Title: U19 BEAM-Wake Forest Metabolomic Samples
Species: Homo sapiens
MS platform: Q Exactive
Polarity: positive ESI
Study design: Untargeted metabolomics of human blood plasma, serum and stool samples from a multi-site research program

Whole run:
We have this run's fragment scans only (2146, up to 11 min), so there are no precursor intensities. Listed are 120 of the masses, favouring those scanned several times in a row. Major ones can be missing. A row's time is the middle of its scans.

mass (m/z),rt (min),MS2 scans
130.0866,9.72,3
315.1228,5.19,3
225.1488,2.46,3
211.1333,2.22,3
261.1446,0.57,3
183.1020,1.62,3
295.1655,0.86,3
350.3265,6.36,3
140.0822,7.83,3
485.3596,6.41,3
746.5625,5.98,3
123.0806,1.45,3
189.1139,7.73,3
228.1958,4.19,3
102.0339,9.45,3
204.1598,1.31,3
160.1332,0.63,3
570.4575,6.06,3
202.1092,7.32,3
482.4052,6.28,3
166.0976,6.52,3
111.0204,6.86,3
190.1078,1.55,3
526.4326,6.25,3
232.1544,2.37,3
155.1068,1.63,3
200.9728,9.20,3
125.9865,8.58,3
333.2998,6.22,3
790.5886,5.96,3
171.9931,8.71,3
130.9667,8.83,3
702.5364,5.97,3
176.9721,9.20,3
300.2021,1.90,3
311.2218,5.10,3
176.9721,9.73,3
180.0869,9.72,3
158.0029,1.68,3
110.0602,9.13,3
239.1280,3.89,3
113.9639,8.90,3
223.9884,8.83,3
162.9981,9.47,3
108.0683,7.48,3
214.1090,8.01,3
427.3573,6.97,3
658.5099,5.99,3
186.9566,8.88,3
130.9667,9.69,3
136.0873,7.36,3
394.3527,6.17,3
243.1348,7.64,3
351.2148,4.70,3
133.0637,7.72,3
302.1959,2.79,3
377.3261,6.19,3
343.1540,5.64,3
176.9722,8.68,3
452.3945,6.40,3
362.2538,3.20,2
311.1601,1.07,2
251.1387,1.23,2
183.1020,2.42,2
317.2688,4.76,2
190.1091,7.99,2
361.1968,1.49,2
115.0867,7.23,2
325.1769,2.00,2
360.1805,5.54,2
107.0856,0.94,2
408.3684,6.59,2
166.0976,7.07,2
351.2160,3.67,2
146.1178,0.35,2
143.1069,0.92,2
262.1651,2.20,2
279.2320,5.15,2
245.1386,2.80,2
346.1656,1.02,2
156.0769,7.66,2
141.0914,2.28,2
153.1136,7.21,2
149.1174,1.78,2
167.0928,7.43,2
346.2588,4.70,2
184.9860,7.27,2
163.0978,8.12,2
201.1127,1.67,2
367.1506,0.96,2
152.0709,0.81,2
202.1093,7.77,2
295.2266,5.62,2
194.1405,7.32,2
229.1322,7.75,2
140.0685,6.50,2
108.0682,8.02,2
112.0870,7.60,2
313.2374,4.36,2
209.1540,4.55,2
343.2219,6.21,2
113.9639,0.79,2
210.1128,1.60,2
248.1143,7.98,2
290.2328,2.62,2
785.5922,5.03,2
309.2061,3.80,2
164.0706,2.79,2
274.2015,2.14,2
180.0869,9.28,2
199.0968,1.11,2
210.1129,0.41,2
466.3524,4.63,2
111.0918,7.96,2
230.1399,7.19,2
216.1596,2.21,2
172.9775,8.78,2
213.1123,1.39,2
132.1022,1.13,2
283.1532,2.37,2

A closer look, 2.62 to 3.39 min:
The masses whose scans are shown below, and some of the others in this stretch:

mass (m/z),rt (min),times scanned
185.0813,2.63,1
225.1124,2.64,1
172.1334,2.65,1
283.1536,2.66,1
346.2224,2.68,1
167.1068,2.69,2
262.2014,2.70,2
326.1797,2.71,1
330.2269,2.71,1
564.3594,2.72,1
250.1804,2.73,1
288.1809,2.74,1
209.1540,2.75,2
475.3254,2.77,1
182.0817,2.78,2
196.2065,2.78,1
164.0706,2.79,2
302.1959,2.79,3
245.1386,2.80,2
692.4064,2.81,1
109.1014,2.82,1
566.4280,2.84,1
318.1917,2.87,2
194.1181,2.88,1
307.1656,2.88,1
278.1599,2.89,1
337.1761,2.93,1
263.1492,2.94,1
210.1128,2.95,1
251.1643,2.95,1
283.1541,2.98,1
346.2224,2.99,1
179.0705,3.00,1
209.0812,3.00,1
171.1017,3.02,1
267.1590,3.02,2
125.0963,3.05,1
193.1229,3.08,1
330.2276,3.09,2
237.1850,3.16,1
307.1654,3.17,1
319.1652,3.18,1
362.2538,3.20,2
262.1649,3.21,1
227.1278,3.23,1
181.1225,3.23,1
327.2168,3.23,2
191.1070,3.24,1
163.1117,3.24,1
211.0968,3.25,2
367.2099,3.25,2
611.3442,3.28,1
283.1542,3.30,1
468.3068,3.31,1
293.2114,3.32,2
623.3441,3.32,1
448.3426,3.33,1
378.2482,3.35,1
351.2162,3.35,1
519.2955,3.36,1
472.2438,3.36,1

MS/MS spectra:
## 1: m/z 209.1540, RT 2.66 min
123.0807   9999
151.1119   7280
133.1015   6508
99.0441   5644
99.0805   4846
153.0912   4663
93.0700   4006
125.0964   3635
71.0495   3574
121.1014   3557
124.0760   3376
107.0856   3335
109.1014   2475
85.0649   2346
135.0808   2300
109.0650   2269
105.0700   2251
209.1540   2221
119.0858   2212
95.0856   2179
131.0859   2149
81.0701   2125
The ion is C13H21O2+. (p = 1.00).
Peaks: 71.0495 = C4H7O+ (loss of C9H14O); 81.0701 = C6H9+ (loss of C7H12O2); 85.0649 = C5H9O+ (loss of C8H12O); 93.0700 = C7H9+ (loss of C6H12O2); 95.0856 = C7H11+ (loss of C6H10O2); 99.0441 = C5H7O2+ (loss of C8H14); 99.0805 = C6H11O+ (loss of C7H10O); 105.0700 = C8H9+ (loss of C5H12O2); 107.0856 = C8H11+ (loss of C5H10O2); 109.0650 = C7H9O+ (loss of C6H12O); 109.1014 = C8H13+ (loss of C5H8O2); 119.0858 = C9H11+ (loss of C4H10O2); 121.1014 = C9H13+ (loss of C4H8O2); 123.0807 = C8H11O+ (loss of C5H10O); 125.0964 = C8H13O+ (loss of C5H8O); 131.0859 = C10H11+; 133.1015 = C10H13+ (loss of C3H8O2); 135.0808 = C9H11O+ (loss of C4H10O); 151.1119 = C10H15O+ (loss of C3H6O); 153.0912 = C9H13O2+ (loss of C4H8); 209.1540 = C13H21O2+ (precursor)

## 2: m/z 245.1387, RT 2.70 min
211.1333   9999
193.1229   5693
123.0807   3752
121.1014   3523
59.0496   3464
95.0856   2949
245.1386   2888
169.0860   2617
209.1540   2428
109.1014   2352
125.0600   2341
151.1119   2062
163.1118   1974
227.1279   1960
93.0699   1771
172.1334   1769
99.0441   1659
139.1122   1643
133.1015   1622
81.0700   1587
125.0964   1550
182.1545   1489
Ion C12H21O5+; neutral C12H20O5, RDBE 3; structure open.
Peaks: 59.0496 = C3H7O+ (loss of C9H14O4); 81.0700 = C6H9+ (loss of C6H12O5); 93.0699 = C7H9+ (loss of C5H12O5); 95.0856 = C7H11+ (loss of C5H10O5); 99.0441 = C5H7O2+ (loss of C7H14O3); 109.1014 = C8H13+ (loss of C4H8O5); 121.1014 = C9H13+ (loss of C3H8O5); 123.0807 = C8H11O+ (loss of C4H10O4); 125.0600 = C7H9O2+ (loss of C5H12O3); 125.0964 = C8H13O+ (loss of C4H8O4); 133.1015 = C10H13+; 139.1122 = C9H15O+ (loss of C3H6O4); 151.1119 = C10H15O+ (loss of C2H6O4); 163.1118 = C11H15O+; 169.0860 = C9H13O3+ (loss of C3H8O2); 227.1279 = C12H19O4+ (loss of H2O); 245.1386 = C12H21O5+ (precursor)

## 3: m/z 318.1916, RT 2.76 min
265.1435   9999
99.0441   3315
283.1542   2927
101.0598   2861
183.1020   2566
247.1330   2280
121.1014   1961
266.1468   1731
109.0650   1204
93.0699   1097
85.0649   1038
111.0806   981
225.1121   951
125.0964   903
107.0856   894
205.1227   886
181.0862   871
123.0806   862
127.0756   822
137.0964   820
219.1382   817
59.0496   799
Ion C15H28NO6+, likely [M+NH4]+ of C15H24O6; structure open. (p = 0.98).
Peaks: 59.0496 = C3H7O+; 85.0649 = C5H9O+; 93.0699 = C7H9+; 99.0441 = C5H7O2+; 101.0598 = C5H9O2+; 107.0856 = C8H11+; 109.0650 = C7H9O+; 111.0806 = C7H11O+; 121.1014 = C9H13+ (loss of C6H15NO6); 123.0806 = C8H11O+ (loss of C7H17NO5); 125.0964 = C8H13O+ (loss of C7H15NO5); 127.0756 = C7H11O2+ (loss of C8H17NO4); 137.0964 = C9H13O+ (loss of C6H15NO5); 183.1020 = C10H15O3+ (loss of C5H13NO3); 205.1227 = C13H17O2+; 219.1382 = C14H19O2+; 225.1121 = C12H17O4+; 247.1330 = C15H19O3+; 265.1435 = C15H21O4+ (loss of 2 H2O + NH3); 283.1542 = C15H23O5+ (loss of H2O + NH3)

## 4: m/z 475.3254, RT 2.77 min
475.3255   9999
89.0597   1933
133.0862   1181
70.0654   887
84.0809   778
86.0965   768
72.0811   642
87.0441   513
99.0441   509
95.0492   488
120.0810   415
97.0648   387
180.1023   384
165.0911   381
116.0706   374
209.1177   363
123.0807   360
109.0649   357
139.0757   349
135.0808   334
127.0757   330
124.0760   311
Tentatively O=C1CCCCC(=O)NCCCCCCNC(=O)CCCCC(=O)NCCCCCCN1 (C24H44N4O4, [M+Na]+). (p = 0.52). Likely class: Lactams. Another ion of the same compound would help confirm this.
Peaks: 70.0654 = C4H8N+; 72.0811 = C4H10N+; 84.0809 = C5H10N+; 86.0965 = C5H12N+; 87.0441 = C4H7O2+; 95.0492 = C6H7O+; 97.0648 = C6H9O+; 99.0441 = C5H7O2+; 109.0649 = C7H9O+; 116.0706 = C5H10NO2+; 120.0810 = C8H10N+; 123.0807 = C8H11O+; 124.0760 = C7H10NO+; 127.0757 = C7H11O2+; 135.0808 = C9H11O+; 139.0757 = C8H11O2+; 165.0911 = C10H13O2+; 180.1023 = C10H14NO2+; 209.1177 = C12H17O3+; 475.3255 = C24H44N4NaO4+ (precursor)

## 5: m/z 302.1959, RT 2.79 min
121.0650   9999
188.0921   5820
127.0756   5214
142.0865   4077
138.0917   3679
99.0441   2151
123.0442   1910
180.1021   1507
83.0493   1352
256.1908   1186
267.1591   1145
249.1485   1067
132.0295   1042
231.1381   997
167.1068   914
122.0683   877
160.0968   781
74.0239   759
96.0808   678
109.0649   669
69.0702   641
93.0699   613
Ion C15H28NO5+, likely [M+H]+ of C15H27NO5; structure open. (p = 0.79).
Peaks: 69.0702 = C5H9+; 74.0239 = C2H4NO2+; 83.0493 = C5H7O+; 93.0699 = C7H9+; 96.0808 = C6H10N+; 99.0441 = C5H7O2+; 109.0649 = C7H9O+ (loss of C8H19NO4); 121.0650 = C8H9O+; 123.0442 = C7H7O2+; 127.0756 = C7H11O2+ (loss of C8H17NO3); 132.0295 = C4H6NO4+ (loss of C11H22O); 138.0917 = C8H12NO+ (loss of C7H16O4); 142.0865 = C7H12NO2+ (loss of C8H16O3); 160.0968 = C7H14NO3+ (loss of C8H14O2); 167.1068 = C10H15O2+ (loss of C5H13NO3); 188.0921 = C8H14NO4+ (loss of C7H14O); 231.1381 = C15H19O2+; 249.1485 = C15H21O3+ (loss of 2 H2O + NH3); 256.1908 = C14H26NO3+ (loss of CH2O2); 267.1591 = C15H23O4+ (loss of H2O + NH3)

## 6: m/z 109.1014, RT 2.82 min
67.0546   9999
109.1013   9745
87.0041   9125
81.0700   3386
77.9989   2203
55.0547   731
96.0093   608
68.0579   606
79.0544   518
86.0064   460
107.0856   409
The ion is C8H13+. Possibly formed in the source. (p = 1.00).
Peaks: 55.0547 = C4H7+ (loss of C4H6); 67.0546 = C5H7+ (loss of C3H6); 79.0544 = C6H7+ (loss of C2H6); 81.0700 = C6H9+ (loss of C2H4); 109.1013 = C8H13+ (precursor)

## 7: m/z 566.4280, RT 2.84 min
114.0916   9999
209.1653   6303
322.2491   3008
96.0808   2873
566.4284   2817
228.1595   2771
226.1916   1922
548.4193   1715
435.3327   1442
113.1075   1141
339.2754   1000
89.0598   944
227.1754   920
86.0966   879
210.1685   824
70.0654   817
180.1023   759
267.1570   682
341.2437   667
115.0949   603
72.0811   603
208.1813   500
Tentatively O=C1CCCCCNC(=O)CCCCCNC(=O)CCCCCNC(=O)CCCCCNC(=O)CCCCCN1 (C30H55N5O5, [M+H]+). (p = 0.56).
Peaks: 70.0654 = C4H8N+; 72.0811 = C4H10N+; 86.0966 = C5H12N+; 96.0808 = C6H10N+; 113.1075 = C6H13N2+; 114.0916 = C6H12NO+; 180.1023 = C10H14NO2+; 208.1813 = C12H22N3+; 209.1653 = C12H21N2O+; 226.1916 = C12H24N3O+; 227.1754 = C12H23N2O2+; 228.1595 = C12H22NO3+; 322.2491 = C18H32N3O2+; 339.2754 = C18H35N4O2+; 341.2437 = C18H33N2O4+; 435.3327 = C24H43N4O3+ (loss of C6H13NO2); 548.4193 = C30H54N5O4+ (loss of H2O); 566.4284 = C30H56N5O5+ (precursor)
Ranked candidates for C30H55N5O5 [M+H]+: O=C1CCCCCNC(=O)CCCCCNC(=O)CCCCCNC(=O)CCCCCNC(=O)CCCCCN1: 0.56; other: 0.44

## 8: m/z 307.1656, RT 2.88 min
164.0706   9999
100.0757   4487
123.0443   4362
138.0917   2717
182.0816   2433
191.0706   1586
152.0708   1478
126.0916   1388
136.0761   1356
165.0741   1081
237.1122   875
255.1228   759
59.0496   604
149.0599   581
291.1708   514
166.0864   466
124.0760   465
Tentative composition C16H23N2O4+. (p = 0.77).
Peaks: 59.0496 = C3H7O+; 100.0757 = C5H10NO+; 123.0443 = C7H7O2+ (loss of C9H16N2O2); 124.0760 = C7H10NO+ (loss of C9H13NO3); 126.0916 = C7H12NO+ (loss of C9H11NO3); 136.0761 = C8H10NO+ (loss of C8H13NO3); 138.0917 = C8H12NO+ (loss of C8H11NO3); 149.0599 = C9H9O2+ (loss of C7H14N2O2); 152.0708 = C8H10NO2+ (loss of C8H13NO2); 164.0706 = C9H10NO2+ (loss of C7H13NO2); 166.0864 = C9H12NO2+ (loss of C7H11NO2); 182.0816 = C9H12NO3+ (loss of C7H11NO); 191.0706 = C11H11O3+ (loss of C5H12N2O); 237.1122 = C13H17O4+ (loss of C3H6N2)

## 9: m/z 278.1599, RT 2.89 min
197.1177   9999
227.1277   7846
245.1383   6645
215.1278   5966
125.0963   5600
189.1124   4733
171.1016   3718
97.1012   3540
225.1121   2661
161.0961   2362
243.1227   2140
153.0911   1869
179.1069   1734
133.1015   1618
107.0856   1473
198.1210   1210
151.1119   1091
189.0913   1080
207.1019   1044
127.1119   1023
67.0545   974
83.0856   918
Ion C12H24NO6+, likely [M+NH4]+ of C12H20O6; structure open. (p = 0.93).
Peaks: 67.0545 = C5H7+; 83.0856 = C6H11+ (loss of C6H13NO6); 97.1012 = C7H13+ (loss of C5H11NO6); 107.0856 = C8H11+; 125.0963 = C8H13O+ (loss of C4H11NO5); 127.1119 = C8H15O+ (loss of C4H9NO5); 133.1015 = C10H13+; 151.1119 = C10H15O+; 153.0911 = C9H13O2+; 161.0961 = C11H13O+; 171.1016 = C9H15O3+ (loss of C3H9NO3); 179.1069 = C11H15O2+; 189.0913 = C12H13O2+; 189.1124 = C9H17O4+ (loss of C3H7NO2); 197.1177 = C11H17O3+; 207.1019 = C12H15O3+; 215.1278 = C11H19O4+ (loss of CH5NO2); 225.1121 = C12H17O4+ (loss of 2 H2O + NH3); 243.1227 = C12H19O5+ (loss of H2O + NH3)
Ranked candidates for C12H20O6 [M+NH4]+: O=C(O)CCCCCCCC(=O)CC(O)C(=O)O (in silico): 0.14; 8-[(2S,4S)-2,4-dihydroxy-3-oxooxolan-2-yl]octanoic acid, O=C(O)CCCCCCCC1(O)OCC(O)C1=O: 0.09; other: 0.77

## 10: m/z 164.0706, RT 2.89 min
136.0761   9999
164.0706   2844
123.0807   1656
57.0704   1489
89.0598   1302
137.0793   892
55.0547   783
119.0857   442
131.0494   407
The ion is C9H10NO2+. (p = 0.99).
Peaks: 55.0547 = C4H7+ (loss of C5H3NO2); 136.0761 = C8H10NO+ (loss of CO); 164.0706 = C9H10NO2+ (precursor)

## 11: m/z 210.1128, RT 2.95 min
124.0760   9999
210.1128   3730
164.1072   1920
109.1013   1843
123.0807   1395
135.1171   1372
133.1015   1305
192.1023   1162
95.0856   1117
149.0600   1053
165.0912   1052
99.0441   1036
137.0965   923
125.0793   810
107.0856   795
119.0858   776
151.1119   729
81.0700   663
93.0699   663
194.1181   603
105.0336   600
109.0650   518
Ion C11H16NO3+, likely [M+H]+ of C11H15NO3; structure open. (p = 0.79).
Peaks: 81.0700 = C6H9+ (loss of C5H7NO3); 93.0699 = C7H9+ (loss of C4H7NO3); 95.0856 = C7H11+ (loss of C4H5NO3); 99.0441 = C5H7O2+ (loss of C6H9NO); 105.0336 = C7H5O+ (loss of C4H11NO2); 107.0856 = C8H11+ (loss of C3H5NO3); 109.0650 = C7H9O+ (loss of C4H7NO2); 109.1013 = C8H13+ (loss of C3H3NO3); 119.0858 = C9H11+ (loss of C2H5NO3); 123.0807 = C8H11O+ (loss of C3H5NO2); 124.0760 = C7H10NO+ (loss of C4H6O2); 133.1015 = C10H13+ (loss of CH3NO3); 135.1171 = C10H15+ (loss of CHNO3); 137.0965 = C9H13O+ (loss of C2H3NO2); 149.0600 = C9H9O2+ (loss of C2H7NO); 151.1119 = C10H15O+ (loss of CHNO2); 164.1072 = C10H14NO+ (loss of CH2O2); 165.0912 = C10H13O2+ (loss of CH3NO); 192.1023 = C11H14NO2+ (loss of H2O); 210.1128 = C11H16NO3+ (precursor)

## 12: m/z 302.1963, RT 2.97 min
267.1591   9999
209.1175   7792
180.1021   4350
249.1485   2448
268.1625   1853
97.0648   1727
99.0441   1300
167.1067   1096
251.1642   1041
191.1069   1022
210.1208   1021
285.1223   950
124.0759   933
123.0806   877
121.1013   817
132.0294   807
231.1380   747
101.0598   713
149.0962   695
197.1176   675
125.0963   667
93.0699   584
Ion C15H28NO5+, likely [M+NH4]+ of C15H24O5; structure open. (p = 0.98).
Peaks: 93.0699 = C7H9+; 97.0648 = C6H9O+; 99.0441 = C5H7O2+; 101.0598 = C5H9O2+; 121.1013 = C9H13+ (loss of C6H15NO5); 123.0806 = C8H11O+ (loss of C7H17NO4); 125.0963 = C8H13O+ (loss of C7H15NO4); 149.0962 = C10H13O+; 167.1067 = C10H15O2+ (loss of C5H13NO3); 191.1069 = C12H15O2+; 197.1176 = C11H17O3+ (loss of C4H11NO2); 209.1175 = C12H17O3+; 231.1380 = C15H19O2+; 249.1485 = C15H21O3+ (loss of 2 H2O + NH3); 267.1591 = C15H23O4+ (loss of H2O + NH3)

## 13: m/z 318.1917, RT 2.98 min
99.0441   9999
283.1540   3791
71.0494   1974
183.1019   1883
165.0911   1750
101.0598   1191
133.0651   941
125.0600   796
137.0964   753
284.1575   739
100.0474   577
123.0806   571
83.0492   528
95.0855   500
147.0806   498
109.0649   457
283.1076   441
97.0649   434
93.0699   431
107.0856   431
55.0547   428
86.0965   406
Ion C15H28NO6+, likely [M+NH4]+ of C15H24O6; structure open. (p = 0.94).
Peaks: 55.0547 = C4H7+; 71.0494 = C4H7O+; 83.0492 = C5H7O+; 93.0699 = C7H9+; 95.0855 = C7H11+; 97.0649 = C6H9O+; 99.0441 = C5H7O2+; 101.0598 = C5H9O2+; 107.0856 = C8H11+; 109.0649 = C7H9O+; 123.0806 = C8H11O+ (loss of C7H17NO5); 125.0600 = C7H9O2+ (loss of C8H19NO4); 133.0651 = C9H9O+; 137.0964 = C9H13O+ (loss of C6H15NO5); 147.0806 = C10H11O+; 165.0911 = C10H13O2+; 183.1019 = C10H15O3+ (loss of C5H13NO3); 283.1540 = C15H23O5+ (loss of H2O + NH3)

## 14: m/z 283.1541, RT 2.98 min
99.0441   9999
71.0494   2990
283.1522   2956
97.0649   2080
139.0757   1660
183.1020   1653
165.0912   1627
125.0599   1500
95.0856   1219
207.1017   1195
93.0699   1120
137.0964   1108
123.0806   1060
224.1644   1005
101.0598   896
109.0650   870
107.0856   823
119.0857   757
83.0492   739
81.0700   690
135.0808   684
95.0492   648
The ion is C15H23O5+. (p = 0.99).
Peaks: 71.0494 = C4H7O+; 81.0700 = C6H9+; 83.0492 = C5H7O+; 93.0699 = C7H9+ (loss of C8H14O5); 95.0492 = C6H7O+ (loss of C9H16O4); 95.0856 = C7H11+ (loss of C8H12O5); 97.0649 = C6H9O+ (loss of C9H14O4); 99.0441 = C5H7O2+ (loss of C10H16O3); 101.0598 = C5H9O2+ (loss of C10H14O3); 107.0856 = C8H11+ (loss of C7H12O5); 109.0650 = C7H9O+ (loss of C8H14O4); 119.0857 = C9H11+ (loss of C6H12O5); 123.0806 = C8H11O+ (loss of C7H12O4); 125.0599 = C7H9O2+ (loss of C8H14O3); 135.0808 = C9H11O+ (loss of C6H12O4); 137.0964 = C9H13O+ (loss of C6H10O4); 139.0757 = C8H11O2+ (loss of C7H12O3); 165.0912 = C10H13O2+ (loss of C5H10O3); 183.1020 = C10H15O3+ (loss of C5H8O2); 207.1017 = C12H15O3+ (loss of C3H8O2); 283.1522 = C15H23O5+ (precursor)

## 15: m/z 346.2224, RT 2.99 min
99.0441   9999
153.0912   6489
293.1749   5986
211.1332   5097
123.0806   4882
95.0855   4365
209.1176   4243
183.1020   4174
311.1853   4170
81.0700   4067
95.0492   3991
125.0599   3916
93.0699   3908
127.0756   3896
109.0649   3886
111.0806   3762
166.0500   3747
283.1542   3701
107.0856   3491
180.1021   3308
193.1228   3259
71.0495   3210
The ion is C17H32NO6+. (p = 0.99).
Peaks: 71.0495 = C4H7O+; 81.0700 = C6H9+; 93.0699 = C7H9+; 95.0492 = C6H7O+; 95.0855 = C7H11+; 99.0441 = C5H7O2+; 107.0856 = C8H11+; 109.0649 = C7H9O+; 111.0806 = C7H11O+; 123.0806 = C8H11O+; 125.0599 = C7H9O2+; 127.0756 = C7H11O2+; 153.0912 = C9H13O2+ (loss of C8H19NO4); 166.0500 = C8H8NO3+; 180.1021 = C10H14NO2+; 183.1020 = C10H15O3+ (loss of C7H17NO3); 211.1332 = C12H19O3+ (loss of C5H13NO3); 283.1542 = C15H23O5+; 293.1749 = C17H25O4+ (loss of 2 H2O + NH3); 311.1853 = C17H27O5+ (loss of H2O + NH3)

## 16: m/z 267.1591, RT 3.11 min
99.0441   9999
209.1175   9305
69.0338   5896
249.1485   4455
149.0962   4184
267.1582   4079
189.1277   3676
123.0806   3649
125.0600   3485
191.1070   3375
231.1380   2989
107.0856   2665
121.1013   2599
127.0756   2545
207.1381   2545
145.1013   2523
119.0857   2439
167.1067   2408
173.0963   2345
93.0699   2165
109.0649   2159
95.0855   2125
The ion is C15H23O4+. (p = 1.00).
Peaks: 69.0338 = C4H5O+ (loss of C11H18O3); 93.0699 = C7H9+ (loss of C8H14O4); 95.0855 = C7H11+ (loss of C8H12O4); 99.0441 = C5H7O2+ (loss of C10H16O2); 107.0856 = C8H11+ (loss of C7H12O4); 109.0649 = C7H9O+ (loss of C8H14O3); 119.0857 = C9H11+ (loss of C6H12O4); 121.1013 = C9H13+ (loss of C6H10O4); 123.0806 = C8H11O+ (loss of C7H12O3); 125.0600 = C7H9O2+ (loss of C8H14O2); 127.0756 = C7H11O2+ (loss of C8H12O2); 145.1013 = C11H13+ (loss of C4H10O4); 149.0962 = C10H13O+ (loss of C5H10O3); 167.1067 = C10H15O2+ (loss of C5H8O2); 173.0963 = C12H13O+; 189.1277 = C13H17O+ (loss of C2H6O3); 191.1070 = C12H15O2+ (loss of C3H8O2); 207.1381 = C13H19O2+ (loss of C2H4O2); 209.1175 = C12H17O3+ (loss of C3H6O); 231.1380 = C15H19O2+ (loss of 2 H2O); 249.1485 = C15H21O3+ (loss of H2O); 267.1582 = C15H23O4+ (precursor)

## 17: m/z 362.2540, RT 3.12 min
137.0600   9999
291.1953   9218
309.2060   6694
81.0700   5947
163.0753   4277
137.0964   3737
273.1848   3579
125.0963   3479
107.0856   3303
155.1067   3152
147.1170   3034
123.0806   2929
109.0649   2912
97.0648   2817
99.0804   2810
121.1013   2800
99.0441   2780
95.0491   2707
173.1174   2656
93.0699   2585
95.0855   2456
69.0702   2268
Ion C18H36NO6+, likely [M+NH4]+ of C18H32O6; structure open. (p = 0.96).
Peaks: 69.0702 = C5H9+; 81.0700 = C6H9+; 93.0699 = C7H9+; 95.0491 = C6H7O+; 95.0855 = C7H11+; 97.0648 = C6H9O+; 99.0441 = C5H7O2+; 99.0804 = C6H11O+; 107.0856 = C8H11+; 109.0649 = C7H9O+; 121.1013 = C9H13+; 123.0806 = C8H11O+; 125.0963 = C8H13O+; 137.0600 = C8H9O2+; 137.0964 = C9H13O+; 147.1170 = C11H15+; 155.1067 = C9H15O2+; 163.0753 = C10H11O2+; 173.1174 = C9H17O3+ (loss of C9H19NO3); 273.1848 = C18H25O2+; 291.1953 = C18H27O3+; 309.2060 = C18H29O4+ (loss of 2 H2O + NH3)
Ranked candidates for C18H32O6 [M+NH4]+: delta14-9-PhytoF, CCC(O)C=CC(O)C1CC(O)C(CCCCCCCC(=O)O)O1: 0.10; delta14-10-PhytoF, CCC(O)C=CC1OC(C(O)CCCCCCCC(=O)O)CC1O: 0.09; other: 0.81

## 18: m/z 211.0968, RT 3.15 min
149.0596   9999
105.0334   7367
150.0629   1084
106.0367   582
Ion C11H15O4+, likely [M+H]+ of C11H14O4; structure open. (p = 1.00). Likely class: Benzene and substituted derivatives.
Peaks: 105.0334 = C7H5O+ (loss of C4H10O3); 149.0596 = C9H9O2+ (loss of C2H6O2)
Ranked candidates for C11H14O4 [M+H]+: 2-(2-Hydroxyethoxy)ethyl benzoate, O=C(OCCOCCO)c1ccccc1: 0.60; other: 0.40

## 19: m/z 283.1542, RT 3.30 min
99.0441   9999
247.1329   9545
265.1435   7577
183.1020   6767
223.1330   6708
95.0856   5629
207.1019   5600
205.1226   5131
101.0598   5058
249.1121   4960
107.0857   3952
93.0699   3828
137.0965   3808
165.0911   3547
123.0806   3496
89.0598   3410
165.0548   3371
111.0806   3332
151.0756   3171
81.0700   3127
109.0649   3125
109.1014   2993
The ion is C15H23O5+. (p = 1.00).
Peaks: 81.0700 = C6H9+; 89.0598 = C4H9O2+ (loss of C11H14O3); 93.0699 = C7H9+ (loss of C8H14O5); 95.0856 = C7H11+ (loss of C8H12O5); 99.0441 = C5H7O2+ (loss of C10H16O3); 101.0598 = C5H9O2+ (loss of C10H14O3); 107.0857 = C8H11+ (loss of C7H12O5); 109.0649 = C7H9O+ (loss of C8H14O4); 109.1014 = C8H13+ (loss of C7H10O5); 111.0806 = C7H11O+ (loss of C8H12O4); 123.0806 = C8H11O+ (loss of C7H12O4); 137.0965 = C9H13O+ (loss of C6H10O4); 151.0756 = C9H11O2+ (loss of C6H12O3); 165.0548 = C9H9O3+ (loss of C6H14O2); 165.0911 = C10H13O2+ (loss of C5H10O3); 183.1020 = C10H15O3+ (loss of C5H8O2); 205.1226 = C13H17O2+ (loss of C2H6O3); 207.1019 = C12H15O3+ (loss of C3H8O2); 223.1330 = C13H19O3+ (loss of C2H4O2); 247.1329 = C15H19O3+ (loss of 2 H2O); 249.1121 = C14H17O4+; 265.1435 = C15H21O4+ (loss of H2O)

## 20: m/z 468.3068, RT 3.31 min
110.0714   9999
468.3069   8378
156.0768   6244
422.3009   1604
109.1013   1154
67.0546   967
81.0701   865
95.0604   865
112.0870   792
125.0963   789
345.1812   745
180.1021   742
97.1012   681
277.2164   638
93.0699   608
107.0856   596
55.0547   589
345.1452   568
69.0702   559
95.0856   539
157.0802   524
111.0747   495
Ion C24H42N3O6+, likely [M+H]+ of C24H41N3O6; structure open. (p = 0.94).
Peaks: 55.0547 = C4H7+; 67.0546 = C5H7+; 69.0702 = C5H9+; 81.0701 = C6H9+; 93.0699 = C7H9+; 95.0604 = C5H7N2+; 95.0856 = C7H11+; 97.1012 = C7H13+; 107.0856 = C8H11+; 109.1013 = C8H13+; 110.0714 = C5H8N3+; 112.0870 = C5H10N3+; 125.0963 = C8H13O+; 156.0768 = C6H10N3O2+; 180.1021 = C10H14NO2+; 277.2164 = C18H29O2+ (loss of C6H13N3O4); 422.3009 = C23H40N3O4+ (loss of CH2O2); 468.3069 = C24H42N3O6+ (precursor)

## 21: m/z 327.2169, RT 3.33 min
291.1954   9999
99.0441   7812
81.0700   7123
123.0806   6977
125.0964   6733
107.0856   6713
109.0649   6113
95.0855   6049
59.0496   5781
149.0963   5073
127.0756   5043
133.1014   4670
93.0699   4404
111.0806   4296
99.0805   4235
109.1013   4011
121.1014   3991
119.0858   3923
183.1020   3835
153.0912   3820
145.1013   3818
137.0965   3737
The ion is C18H31O5+. (p = 1.00).
Peaks: 59.0496 = C3H7O+; 81.0700 = C6H9+; 93.0699 = C7H9+; 95.0855 = C7H11+; 99.0441 = C5H7O2+; 99.0805 = C6H11O+; 107.0856 = C8H11+; 109.0649 = C7H9O+; 109.1013 = C8H13+; 111.0806 = C7H11O+; 119.0858 = C9H11+; 121.1014 = C9H13+; 123.0806 = C8H11O+; 125.0964 = C8H13O+; 127.0756 = C7H11O2+; 133.1014 = C10H13+ (loss of C8H18O5); 137.0965 = C9H13O+ (loss of C9H18O4); 145.1013 = C11H13+; 149.0963 = C10H13O+ (loss of C8H18O4); 153.0912 = C9H13O2+ (loss of C9H18O3); 183.1020 = C10H15O3+ (loss of C8H16O2); 291.1954 = C18H27O3+ (loss of 2 H2O)

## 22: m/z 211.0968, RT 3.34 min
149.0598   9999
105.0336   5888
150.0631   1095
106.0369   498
Ion C11H15O4+, likely [M+H]+ of C11H14O4; structure open. (p = 1.00). Likely class: Benzene and substituted derivatives.
Peaks: 105.0336 = C7H5O+ (loss of C4H10O3); 149.0598 = C9H9O2+ (loss of C2H6O2)
Ranked candidates for C11H14O4 [M+H]+: 2-(2-Hydroxyethoxy)ethyl benzoate, O=C(OCCOCCO)c1ccccc1: 0.60; other: 0.40

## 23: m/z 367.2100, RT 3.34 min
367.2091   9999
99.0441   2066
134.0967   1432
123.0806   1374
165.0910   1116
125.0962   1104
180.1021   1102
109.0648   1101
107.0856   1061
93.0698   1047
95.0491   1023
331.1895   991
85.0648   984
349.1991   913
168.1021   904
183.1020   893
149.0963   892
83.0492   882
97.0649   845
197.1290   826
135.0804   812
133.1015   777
This mass peaks at the same time as that of scan 17, and together they fit one molecule, C18H32O6, as [M+NH4]+ there and [M+Na]+ here. So this ion is probably C18H32NaO6+.
Peaks: 83.0492 = C5H7O+; 85.0648 = C5H9O+; 93.0698 = C7H9+; 95.0491 = C6H7O+; 97.0649 = C6H9O+; 99.0441 = C5H7O2+; 107.0856 = C8H11+; 109.0648 = C7H9O+; 123.0806 = C8H11O+; 125.0962 = C8H13O+; 133.1015 = C10H13+; 135.0804 = C9H11O+; 149.0963 = C10H13O+; 165.0910 = C10H13O2+; 183.1020 = C10H15O3+ (loss of C8H17NaO3); 349.1991 = C18H30NaO5+ (loss of H2O); 367.2091 = C18H32NaO6+ (precursor)

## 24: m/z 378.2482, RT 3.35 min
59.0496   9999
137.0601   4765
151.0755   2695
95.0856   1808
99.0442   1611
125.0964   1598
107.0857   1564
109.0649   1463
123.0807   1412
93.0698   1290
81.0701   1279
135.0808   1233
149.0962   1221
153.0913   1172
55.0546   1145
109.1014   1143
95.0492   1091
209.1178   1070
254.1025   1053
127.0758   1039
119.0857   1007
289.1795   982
Ion C18H36NO7+, likely [M+NH4]+ of C18H32O7; structure open. (p = 0.94).
Peaks: 55.0546 = C4H7+; 59.0496 = C3H7O+; 81.0701 = C6H9+; 93.0698 = C7H9+; 95.0492 = C6H7O+; 95.0856 = C7H11+; 99.0442 = C5H7O2+; 107.0857 = C8H11+; 109.0649 = C7H9O+; 109.1014 = C8H13+; 119.0857 = C9H11+; 123.0807 = C8H11O+; 125.0964 = C8H13O+; 127.0758 = C7H11O2+; 135.0808 = C9H11O+; 137.0601 = C8H9O2+; 149.0962 = C10H13O+; 151.0755 = C9H11O2+; 153.0913 = C9H13O2+; 289.1795 = C18H25O3+

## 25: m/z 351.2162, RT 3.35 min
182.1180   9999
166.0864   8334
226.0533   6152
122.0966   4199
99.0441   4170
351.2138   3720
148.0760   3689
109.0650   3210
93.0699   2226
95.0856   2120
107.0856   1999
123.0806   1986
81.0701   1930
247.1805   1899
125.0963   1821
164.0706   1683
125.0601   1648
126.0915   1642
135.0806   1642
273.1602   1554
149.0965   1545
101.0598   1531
The ion is C20H31O5+. This scan alone may not settle the call. (p = 0.96).
Peaks: 81.0701 = C6H9+; 93.0699 = C7H9+; 95.0856 = C7H11+; 99.0441 = C5H7O2+; 101.0598 = C5H9O2+; 107.0856 = C8H11+; 109.0650 = C7H9O+; 123.0806 = C8H11O+; 125.0601 = C7H9O2+; 125.0963 = C8H13O+; 135.0806 = C9H11O+; 149.0965 = C10H13O+; 351.2138 = C20H31O5+ (precursor)

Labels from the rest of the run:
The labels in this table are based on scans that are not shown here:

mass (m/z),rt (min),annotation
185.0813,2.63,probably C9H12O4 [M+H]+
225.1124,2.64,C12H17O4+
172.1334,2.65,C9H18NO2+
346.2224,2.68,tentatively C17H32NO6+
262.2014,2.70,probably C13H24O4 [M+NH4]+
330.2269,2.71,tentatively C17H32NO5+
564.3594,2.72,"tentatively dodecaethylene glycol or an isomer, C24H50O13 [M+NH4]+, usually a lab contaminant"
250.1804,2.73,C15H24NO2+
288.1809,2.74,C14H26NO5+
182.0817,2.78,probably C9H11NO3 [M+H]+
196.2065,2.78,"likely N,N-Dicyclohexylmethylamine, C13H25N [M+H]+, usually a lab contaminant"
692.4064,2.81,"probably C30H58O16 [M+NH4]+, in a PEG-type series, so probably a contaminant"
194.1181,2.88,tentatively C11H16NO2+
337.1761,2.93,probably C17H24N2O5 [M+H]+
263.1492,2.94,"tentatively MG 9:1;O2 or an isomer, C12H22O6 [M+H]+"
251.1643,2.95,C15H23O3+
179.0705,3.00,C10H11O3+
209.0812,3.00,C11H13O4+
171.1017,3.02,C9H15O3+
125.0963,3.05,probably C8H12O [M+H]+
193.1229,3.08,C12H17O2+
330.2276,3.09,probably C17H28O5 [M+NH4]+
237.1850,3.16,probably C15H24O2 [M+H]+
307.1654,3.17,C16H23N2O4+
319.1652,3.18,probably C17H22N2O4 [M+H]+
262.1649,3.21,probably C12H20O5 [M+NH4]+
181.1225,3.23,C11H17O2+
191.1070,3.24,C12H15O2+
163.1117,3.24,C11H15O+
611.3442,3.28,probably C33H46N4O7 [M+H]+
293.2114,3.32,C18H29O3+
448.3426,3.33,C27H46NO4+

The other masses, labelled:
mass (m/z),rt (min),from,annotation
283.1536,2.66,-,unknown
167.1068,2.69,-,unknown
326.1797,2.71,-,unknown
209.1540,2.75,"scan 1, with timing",probably [M+H-2H2O]+ of the molecule that gives 262.2014 (C13H24O4)
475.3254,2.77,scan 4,"tentatively O=C1CCCCC(=O)NCCCCCCNC(=O)CCCCC(=O)NCCCCCCN1, C24H44N4O4 [M+Na]+, usually a lab contaminant"
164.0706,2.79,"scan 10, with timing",probably [M+H-H2O]+ of the molecule that gives 182.0817 (C9H11NO3)
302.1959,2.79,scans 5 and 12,probably C15H27NO5 [M+H]+
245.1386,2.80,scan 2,C12H21O5+
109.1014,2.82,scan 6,C8H13+
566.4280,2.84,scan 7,"tentatively O=C1CCCCCNC(=O)CCCCCNC(=O)CCCCCNC(=O)CCCCCNC(=O)CCCCCN1, C30H55N5O5 [M+H]+, usually a lab contaminant"
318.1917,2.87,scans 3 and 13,probably C15H24O6 [M+NH4]+
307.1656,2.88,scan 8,tentatively C16H23N2O4+
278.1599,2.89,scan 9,probably C12H20O6 [M+NH4]+
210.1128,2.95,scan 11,probably C11H15NO3 [M+H]+
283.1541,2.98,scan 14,C15H23O5+
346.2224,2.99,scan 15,C17H32NO6+
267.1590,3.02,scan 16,C15H23O4+
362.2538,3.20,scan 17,probably C18H32O6 [M+NH4]+
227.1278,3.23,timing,probably [M+H-H2O]+ of the molecule that gives 262.1649 (C12H20O5)
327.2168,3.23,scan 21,C18H31O5+
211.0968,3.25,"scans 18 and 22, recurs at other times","probably C11H14O4 [M+H]+ (perhaps background, or a peak's tail)"
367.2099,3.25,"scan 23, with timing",probably [M+Na]+ of the molecule that gives 362.2538 (C18H32O6)
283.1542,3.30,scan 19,C15H23O5+
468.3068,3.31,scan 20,probably C24H41N3O6 [M+H]+
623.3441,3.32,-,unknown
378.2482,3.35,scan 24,probably C18H32O7 [M+NH4]+
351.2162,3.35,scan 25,probably C20H31O5+
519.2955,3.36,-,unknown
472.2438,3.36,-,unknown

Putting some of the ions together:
- At 2.70 min, 2 masses probably come from one molecule, C13H24O4: 262.2014 [M+NH4]+ and 209.1540 [M+H-2H2O]+.
- At 2.78 min, 2 masses probably come from one molecule, C9H11NO3: 182.0817 [M+H]+ and 164.0706 [M+H-H2O]+.
- At 3.20 min, 2 masses probably come from one molecule, C18H32O6: 362.2538 [M+NH4]+ and 367.2099 [M+Na]+.
- At 3.21 min, 2 masses probably come from one molecule, C12H20O5: 262.1649 [M+NH4]+ and 227.1278 [M+H-H2O]+.